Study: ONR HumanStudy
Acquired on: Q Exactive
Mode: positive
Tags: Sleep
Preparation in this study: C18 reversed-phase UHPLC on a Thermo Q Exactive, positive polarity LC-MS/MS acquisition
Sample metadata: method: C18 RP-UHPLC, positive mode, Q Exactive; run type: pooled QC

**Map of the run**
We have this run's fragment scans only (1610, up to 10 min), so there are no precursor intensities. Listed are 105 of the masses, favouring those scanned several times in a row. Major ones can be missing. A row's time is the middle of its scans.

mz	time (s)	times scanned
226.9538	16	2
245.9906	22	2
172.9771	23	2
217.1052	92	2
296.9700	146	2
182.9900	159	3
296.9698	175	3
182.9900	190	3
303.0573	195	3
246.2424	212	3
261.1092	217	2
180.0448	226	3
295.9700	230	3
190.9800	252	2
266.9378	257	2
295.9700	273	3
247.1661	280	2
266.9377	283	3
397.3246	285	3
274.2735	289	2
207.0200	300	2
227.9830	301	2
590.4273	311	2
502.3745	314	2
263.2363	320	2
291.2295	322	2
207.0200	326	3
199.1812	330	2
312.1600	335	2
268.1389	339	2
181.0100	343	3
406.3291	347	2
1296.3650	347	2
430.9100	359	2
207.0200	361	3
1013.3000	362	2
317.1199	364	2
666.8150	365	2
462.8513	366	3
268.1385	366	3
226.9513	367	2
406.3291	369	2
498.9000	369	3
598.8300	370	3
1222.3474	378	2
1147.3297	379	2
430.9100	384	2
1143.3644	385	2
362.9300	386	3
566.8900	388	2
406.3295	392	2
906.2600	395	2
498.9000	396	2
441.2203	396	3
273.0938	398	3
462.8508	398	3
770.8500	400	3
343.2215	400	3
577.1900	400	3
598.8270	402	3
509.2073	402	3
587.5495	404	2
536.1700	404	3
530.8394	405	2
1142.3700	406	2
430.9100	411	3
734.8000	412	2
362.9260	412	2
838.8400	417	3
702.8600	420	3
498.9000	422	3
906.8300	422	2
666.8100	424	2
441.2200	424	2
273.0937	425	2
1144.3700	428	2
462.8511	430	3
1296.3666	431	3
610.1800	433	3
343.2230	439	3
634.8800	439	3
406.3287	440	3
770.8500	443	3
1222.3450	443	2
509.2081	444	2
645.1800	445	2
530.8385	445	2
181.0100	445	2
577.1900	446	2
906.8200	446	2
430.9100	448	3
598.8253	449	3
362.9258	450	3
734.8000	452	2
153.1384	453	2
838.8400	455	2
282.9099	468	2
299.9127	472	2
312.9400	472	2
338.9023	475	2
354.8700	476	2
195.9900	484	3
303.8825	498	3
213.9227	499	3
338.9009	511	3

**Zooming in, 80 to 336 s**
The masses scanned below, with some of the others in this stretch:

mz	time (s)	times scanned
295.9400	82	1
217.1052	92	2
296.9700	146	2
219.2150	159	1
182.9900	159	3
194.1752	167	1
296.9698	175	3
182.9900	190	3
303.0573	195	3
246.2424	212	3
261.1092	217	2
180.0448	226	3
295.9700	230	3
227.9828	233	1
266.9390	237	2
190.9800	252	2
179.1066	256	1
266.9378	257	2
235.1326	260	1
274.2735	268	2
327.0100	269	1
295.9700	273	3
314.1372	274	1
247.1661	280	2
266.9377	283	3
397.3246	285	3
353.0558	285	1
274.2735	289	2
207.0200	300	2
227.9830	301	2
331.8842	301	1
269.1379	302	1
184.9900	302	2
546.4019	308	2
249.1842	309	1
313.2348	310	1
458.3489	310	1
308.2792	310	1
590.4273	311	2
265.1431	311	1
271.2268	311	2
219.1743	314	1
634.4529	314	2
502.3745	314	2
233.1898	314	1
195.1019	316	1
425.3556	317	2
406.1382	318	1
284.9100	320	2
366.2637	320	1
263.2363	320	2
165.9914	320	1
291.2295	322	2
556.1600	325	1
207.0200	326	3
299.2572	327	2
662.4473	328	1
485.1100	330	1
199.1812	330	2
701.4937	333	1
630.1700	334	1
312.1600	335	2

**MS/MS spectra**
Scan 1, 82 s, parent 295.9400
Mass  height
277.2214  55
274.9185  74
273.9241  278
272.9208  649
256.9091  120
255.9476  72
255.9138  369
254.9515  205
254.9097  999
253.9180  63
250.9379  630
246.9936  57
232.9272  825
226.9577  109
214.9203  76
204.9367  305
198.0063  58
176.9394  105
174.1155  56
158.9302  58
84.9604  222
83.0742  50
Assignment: Likely inorganic or metal-containing ion.

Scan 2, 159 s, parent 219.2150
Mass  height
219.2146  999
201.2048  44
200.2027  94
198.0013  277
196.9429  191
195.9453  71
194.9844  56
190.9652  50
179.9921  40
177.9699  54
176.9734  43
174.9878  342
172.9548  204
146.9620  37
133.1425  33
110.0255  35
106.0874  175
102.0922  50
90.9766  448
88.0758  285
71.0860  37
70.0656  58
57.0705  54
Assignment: Ion formula probably C12H28NO2+. What was isolated is the M+1 isotope of that ion.

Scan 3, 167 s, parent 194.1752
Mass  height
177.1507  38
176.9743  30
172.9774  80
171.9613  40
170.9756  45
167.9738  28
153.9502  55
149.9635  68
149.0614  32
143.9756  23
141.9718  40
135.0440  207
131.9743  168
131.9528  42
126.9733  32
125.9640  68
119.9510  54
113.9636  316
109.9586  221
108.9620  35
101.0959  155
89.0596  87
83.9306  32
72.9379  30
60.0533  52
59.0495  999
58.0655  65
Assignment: Likely formula C9H20O3 ([M+NH4]+, ion C9H24NO3+).
Annotated peaks:
  m/z 59.0495 C3H7O+
  m/z 89.0596 C4H9O2+
  m/z 101.0959 C6H13O+

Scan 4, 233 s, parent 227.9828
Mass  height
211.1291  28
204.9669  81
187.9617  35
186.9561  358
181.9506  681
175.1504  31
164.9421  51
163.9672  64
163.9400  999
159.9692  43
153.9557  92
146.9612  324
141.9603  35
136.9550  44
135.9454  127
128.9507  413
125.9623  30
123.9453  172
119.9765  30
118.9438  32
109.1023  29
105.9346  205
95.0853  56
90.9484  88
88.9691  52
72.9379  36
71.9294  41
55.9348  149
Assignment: Likely inorganic or metal-containing ion.

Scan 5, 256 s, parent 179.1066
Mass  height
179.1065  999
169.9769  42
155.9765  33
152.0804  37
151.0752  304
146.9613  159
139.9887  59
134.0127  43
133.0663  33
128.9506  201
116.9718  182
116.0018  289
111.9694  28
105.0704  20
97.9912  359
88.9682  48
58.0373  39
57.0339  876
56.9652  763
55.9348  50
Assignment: Likely formula C11H14O2 ([M+H]+, ion C11H15O2+).

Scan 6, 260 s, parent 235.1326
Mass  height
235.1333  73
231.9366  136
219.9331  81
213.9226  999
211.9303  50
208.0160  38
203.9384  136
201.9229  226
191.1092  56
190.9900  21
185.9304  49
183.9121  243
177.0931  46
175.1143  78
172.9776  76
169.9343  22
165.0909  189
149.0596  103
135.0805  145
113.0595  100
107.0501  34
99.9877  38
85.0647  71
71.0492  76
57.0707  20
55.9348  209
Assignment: Ion formula probably C14H19O3+. The call may need more than this one scan. Much of the strong signal is not assigned to this ion.

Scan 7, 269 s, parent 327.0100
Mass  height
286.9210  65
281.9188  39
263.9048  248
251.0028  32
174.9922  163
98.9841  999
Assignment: Ion formula probably C9H19Cl3O4P+. This scan alone may not settle the call.
Chance of each structure for C9H18Cl3O4P [M+H]+:
  0.24 Tris(2-chloropropyl) phosphate, CC(Cl)COP(=O)(OCC(C)Cl)OCC(C)Cl
  0.10 Tris(1-chloro-2-propyl)phosphate, CC(CCl)OP(=O)(OC(C)CCl)OC(C)CCl
  0.04 bis(1-chloropropan-2-yl) 2-chloropropyl phosphate, CC(Cl)COP(=O)(OC(C)CCl)OC(C)CCl
  0.03 1-chloropropan-2-yl bis(2-chloropropyl) phosphate, CC(Cl)COP(=O)(OCC(C)Cl)OC(C)CCl
  0.03 Tris(3-chloropropyl) phosphate, O=P(OCCCCl)(OCCCCl)OCCCCl
  0.56 other

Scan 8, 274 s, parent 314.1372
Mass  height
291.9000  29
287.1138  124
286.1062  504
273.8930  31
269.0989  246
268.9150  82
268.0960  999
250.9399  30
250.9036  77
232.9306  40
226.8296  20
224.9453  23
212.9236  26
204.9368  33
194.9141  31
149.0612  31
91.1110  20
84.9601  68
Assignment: [M+H]+ of C18H19NO4, probably Coumarin 314, CCOC(=O)c1cc2cc3c4c(c2oc1=O)CCCN4CCC3. This scan alone may not settle the call.
Chance of each structure for C18H19NO4 [M+H]+:
  0.79 Coumarin 314, CCOC(=O)c1cc2cc3c4c(c2oc1=O)CCCN4CCC3
  0.21 other
Annotated peaks:
  m/z 268.0960 C16H14NO3+ (loss of C2H6O)
  m/z 286.1062 C16H16NO4+ (loss of C2H4)

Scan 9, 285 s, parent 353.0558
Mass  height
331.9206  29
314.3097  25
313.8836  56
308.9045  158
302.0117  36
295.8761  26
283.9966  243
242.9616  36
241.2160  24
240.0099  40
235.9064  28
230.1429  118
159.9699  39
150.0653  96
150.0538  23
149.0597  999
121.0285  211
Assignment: Candidate ion formulas, none certain: C13H13N4O6S+, score 0.20; C15H15Cl2N4O2+, score 0.12.

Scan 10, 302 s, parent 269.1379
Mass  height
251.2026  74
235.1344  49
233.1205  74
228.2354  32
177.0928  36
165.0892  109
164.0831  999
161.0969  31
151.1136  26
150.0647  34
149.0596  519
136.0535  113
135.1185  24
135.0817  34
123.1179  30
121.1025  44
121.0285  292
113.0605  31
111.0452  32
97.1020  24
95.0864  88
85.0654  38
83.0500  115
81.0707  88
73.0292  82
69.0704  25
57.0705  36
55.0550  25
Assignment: Ion formula probably C14H21O5+.
Annotated peaks:
  m/z 73.0292 C3H5O2+ (loss of C11H16O3)
  m/z 81.0707 C6H9+ (loss of C8H12O5)
  m/z 83.0500 C5H7O+ (loss of C9H14O4)
  m/z 95.0864 C7H11+ (loss of C7H10O5)
  m/z 121.0285 C7H5O2+ (loss of C7H16O3)
  m/z 121.1025 C9H13+ (loss of C5H8O5)
  m/z 149.0596 C9H9O2+ (loss of C5H12O3)

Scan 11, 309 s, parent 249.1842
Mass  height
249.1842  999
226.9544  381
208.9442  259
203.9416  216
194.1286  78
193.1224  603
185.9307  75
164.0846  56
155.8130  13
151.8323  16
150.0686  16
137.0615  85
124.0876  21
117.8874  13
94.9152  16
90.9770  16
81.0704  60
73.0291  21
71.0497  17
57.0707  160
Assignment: [M+H]+ of C16H24O2, probably 3',5'-Bis(tert-butyl)-4'-hydroxyacetophenone, CC(=O)c1cc(C(C)(C)C)c(O)c(C(C)(C)C)c1.

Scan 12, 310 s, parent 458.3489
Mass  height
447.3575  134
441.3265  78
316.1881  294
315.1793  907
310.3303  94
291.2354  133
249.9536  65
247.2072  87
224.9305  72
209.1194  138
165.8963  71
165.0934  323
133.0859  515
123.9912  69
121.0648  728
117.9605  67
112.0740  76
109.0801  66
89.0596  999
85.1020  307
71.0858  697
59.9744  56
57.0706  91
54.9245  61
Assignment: Likely formula C25H44O6 ([M+NH4]+, ion C25H48NO6+).
Chance of each structure for C25H44O6 [M+NH4]+:
  0.28 CCCCCCC(C)(C)c1ccc(OCCOCCOCCOCCOCCO)cc1
  0.14 CCCCCCCCCc1ccc(OCCOCCOCCOCCOCCO)cc1
  0.58 other
Annotated peaks:
  m/z 57.0706 C4H9+
  m/z 71.0858 C5H11+
  m/z 85.1020 C6H13+
  m/z 121.0648 C8H9O+
  m/z 247.2072 C17H27O+
  m/z 315.1793 C16H27O6+ (loss of C9H21N)

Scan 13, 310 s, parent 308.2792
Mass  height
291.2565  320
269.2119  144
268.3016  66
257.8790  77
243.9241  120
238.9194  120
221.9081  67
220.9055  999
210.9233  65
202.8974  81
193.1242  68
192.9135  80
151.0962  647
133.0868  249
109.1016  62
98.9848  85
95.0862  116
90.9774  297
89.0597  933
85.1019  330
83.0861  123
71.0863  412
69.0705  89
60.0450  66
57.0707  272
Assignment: Likely formula C16H34O4 ([M+NH4]+, ion C16H38NO4+).
Chance of each structure for C16H34O4 [M+NH4]+:
  0.15 2-[2-(2-decoxyethoxy)ethoxy]ethanol, CCCCCCCCCCOCCOCCOCCO
  0.04 2-[2-[2-(7-methylnonoxy)ethoxy]ethoxy]ethanol, CCC(C)CCCCCCOCCOCCOCCO
  0.03 2-[2-[2-(8-methylnonoxy)ethoxy]ethoxy]ethanol, CC(C)CCCCCCCOCCOCCOCCO
  0.78 other
Annotated peaks:
  m/z 57.0707 C4H9+
  m/z 69.0705 C5H9+
  m/z 71.0863 C5H11+
  m/z 83.0861 C6H11+
  m/z 85.1019 C6H13+
  m/z 95.0862 C7H11+
  m/z 109.1016 C8H13+
  m/z 151.0962 C6H15O4+ (loss of C10H23N)

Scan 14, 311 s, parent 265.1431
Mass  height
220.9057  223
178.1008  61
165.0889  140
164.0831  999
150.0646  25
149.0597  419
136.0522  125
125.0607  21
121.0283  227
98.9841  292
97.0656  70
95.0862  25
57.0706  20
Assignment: Likely formula C15H20O4 ([M+H]+, ion C15H21O4+).
Annotated peaks:
  m/z 97.0656 C6H9O+ (loss of C9H12O3)
  m/z 121.0283 C7H5O2+ (loss of C8H16O2)
  m/z 149.0597 C9H9O2+ (loss of C6H12O2)

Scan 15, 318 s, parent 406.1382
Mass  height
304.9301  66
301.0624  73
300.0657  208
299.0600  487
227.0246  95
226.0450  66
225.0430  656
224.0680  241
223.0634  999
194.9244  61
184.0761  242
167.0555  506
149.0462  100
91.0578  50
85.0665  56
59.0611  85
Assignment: Likely siloxane background ion.

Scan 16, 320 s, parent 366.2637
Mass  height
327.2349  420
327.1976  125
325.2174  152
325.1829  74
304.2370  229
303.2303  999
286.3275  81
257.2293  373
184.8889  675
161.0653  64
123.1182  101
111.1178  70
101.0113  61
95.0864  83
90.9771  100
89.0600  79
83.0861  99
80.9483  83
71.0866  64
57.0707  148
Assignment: Ion formula C19H37NNaO4+; adduct and structure open. Another ion of the same compound would help confirm this.

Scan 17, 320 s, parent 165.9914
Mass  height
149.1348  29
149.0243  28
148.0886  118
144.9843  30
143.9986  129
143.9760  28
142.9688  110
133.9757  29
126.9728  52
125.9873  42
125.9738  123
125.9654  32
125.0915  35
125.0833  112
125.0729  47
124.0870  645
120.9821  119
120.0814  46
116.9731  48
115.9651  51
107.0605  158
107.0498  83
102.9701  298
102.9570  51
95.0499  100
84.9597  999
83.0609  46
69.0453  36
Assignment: Not annotated.

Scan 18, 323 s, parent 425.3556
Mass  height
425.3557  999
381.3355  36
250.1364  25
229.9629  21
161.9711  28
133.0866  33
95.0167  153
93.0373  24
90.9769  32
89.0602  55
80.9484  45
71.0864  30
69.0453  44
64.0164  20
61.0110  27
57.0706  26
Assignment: No annotation.

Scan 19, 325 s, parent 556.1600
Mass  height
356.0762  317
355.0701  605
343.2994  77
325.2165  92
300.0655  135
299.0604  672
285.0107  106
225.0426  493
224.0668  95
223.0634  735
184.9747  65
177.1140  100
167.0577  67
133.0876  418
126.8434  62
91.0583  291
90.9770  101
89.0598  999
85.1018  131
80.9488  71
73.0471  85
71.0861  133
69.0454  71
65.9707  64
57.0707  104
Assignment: Likely siloxane background ion.

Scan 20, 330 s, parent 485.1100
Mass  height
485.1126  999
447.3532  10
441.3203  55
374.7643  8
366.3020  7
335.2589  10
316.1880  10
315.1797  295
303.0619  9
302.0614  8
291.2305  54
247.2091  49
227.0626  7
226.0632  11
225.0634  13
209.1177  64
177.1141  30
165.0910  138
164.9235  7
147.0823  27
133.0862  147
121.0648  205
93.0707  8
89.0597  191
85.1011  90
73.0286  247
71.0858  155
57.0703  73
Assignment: Ion formula C23H21F3N2NaO3S+; adduct and structure open. Another ion of the same compound would help confirm this.
Annotated peaks:
  m/z 57.0703 C4H9+
  m/z 71.0858 C5H11+
  m/z 73.0286 C3H5O2+
  m/z 85.1011 C6H13+
  m/z 147.0823 C7H12FO2+
  m/z 485.1126 C23H21F3N2NaO3S+ (precursor)

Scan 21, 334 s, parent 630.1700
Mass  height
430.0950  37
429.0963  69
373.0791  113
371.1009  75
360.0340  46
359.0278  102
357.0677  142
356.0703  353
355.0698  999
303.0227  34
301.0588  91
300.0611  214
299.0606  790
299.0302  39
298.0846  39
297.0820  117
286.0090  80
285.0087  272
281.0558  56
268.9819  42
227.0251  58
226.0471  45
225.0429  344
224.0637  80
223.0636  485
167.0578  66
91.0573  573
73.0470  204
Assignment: Likely siloxane background ion.

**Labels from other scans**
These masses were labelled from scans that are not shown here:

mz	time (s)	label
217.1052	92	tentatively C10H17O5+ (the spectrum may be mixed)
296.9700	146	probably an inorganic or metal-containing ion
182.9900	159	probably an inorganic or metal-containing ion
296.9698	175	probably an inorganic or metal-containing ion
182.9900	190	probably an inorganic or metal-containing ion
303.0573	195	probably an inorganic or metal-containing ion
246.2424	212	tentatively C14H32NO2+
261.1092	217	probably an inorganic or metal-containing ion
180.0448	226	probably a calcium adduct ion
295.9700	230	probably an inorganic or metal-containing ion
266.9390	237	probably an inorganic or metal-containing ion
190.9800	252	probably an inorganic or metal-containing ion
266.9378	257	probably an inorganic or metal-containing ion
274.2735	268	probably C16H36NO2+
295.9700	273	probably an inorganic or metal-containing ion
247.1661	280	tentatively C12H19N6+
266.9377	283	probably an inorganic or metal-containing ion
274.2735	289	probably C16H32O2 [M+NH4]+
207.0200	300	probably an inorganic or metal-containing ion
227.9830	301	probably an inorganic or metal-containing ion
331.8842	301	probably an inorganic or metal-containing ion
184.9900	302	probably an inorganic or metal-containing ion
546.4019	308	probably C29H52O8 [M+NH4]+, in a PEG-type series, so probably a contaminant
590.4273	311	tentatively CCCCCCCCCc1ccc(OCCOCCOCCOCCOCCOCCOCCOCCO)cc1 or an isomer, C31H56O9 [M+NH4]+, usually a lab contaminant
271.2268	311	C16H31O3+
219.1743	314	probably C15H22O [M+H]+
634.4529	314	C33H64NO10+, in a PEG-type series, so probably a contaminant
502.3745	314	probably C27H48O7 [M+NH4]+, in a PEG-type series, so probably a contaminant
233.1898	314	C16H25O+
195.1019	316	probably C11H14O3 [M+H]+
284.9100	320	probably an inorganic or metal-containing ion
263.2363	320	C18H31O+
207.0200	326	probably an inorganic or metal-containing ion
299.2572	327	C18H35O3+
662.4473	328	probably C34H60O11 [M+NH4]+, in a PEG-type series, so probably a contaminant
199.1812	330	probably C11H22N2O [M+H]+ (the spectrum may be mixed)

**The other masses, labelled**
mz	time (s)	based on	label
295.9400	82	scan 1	probably an inorganic or metal-containing ion
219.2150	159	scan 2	perhaps an isotope peak of C12H28NO2+
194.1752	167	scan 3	probably C9H20O3 [M+NH4]+
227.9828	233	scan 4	probably an inorganic or metal-containing ion
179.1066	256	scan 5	probably C11H14O2 [M+H]+
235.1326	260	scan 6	tentatively C14H19O3+ (the spectrum may be mixed)
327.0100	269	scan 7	tentatively C9H19Cl3O4P+
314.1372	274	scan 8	likely Coumarin 314, C18H19NO4 [M+H]+, usually a lab contaminant
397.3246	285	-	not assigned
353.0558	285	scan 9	not assigned
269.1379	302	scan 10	tentatively C14H21O5+
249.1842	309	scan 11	likely 3',5'-Bis(tert-butyl)-4'-hydroxyacetophenone, C16H24O2 [M+H]+, usually a lab contaminant
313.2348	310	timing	probably [M+Na]+ of the molecule that gives 308.2792 (C16H34O4)
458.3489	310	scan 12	probably C25H44O6 [M+NH4]+, in a PEG-type series, so probably a contaminant
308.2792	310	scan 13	probably C16H34O4 [M+NH4]+
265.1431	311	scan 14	probably C15H20O4 [M+H]+
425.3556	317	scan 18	not assigned
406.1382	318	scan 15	probably a siloxane background ion
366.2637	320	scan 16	probably C19H37NNaO4+
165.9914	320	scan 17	not assigned
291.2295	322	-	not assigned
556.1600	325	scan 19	probably a siloxane background ion
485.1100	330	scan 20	probably C23H21F3N2NaO3S+
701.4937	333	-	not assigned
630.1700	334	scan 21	probably a siloxane background ion
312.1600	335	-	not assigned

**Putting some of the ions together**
- At 310 s, 2 masses probably come from one molecule, C16H34O4: 308.2792 [M+NH4]+ and 313.2348 [M+Na]+.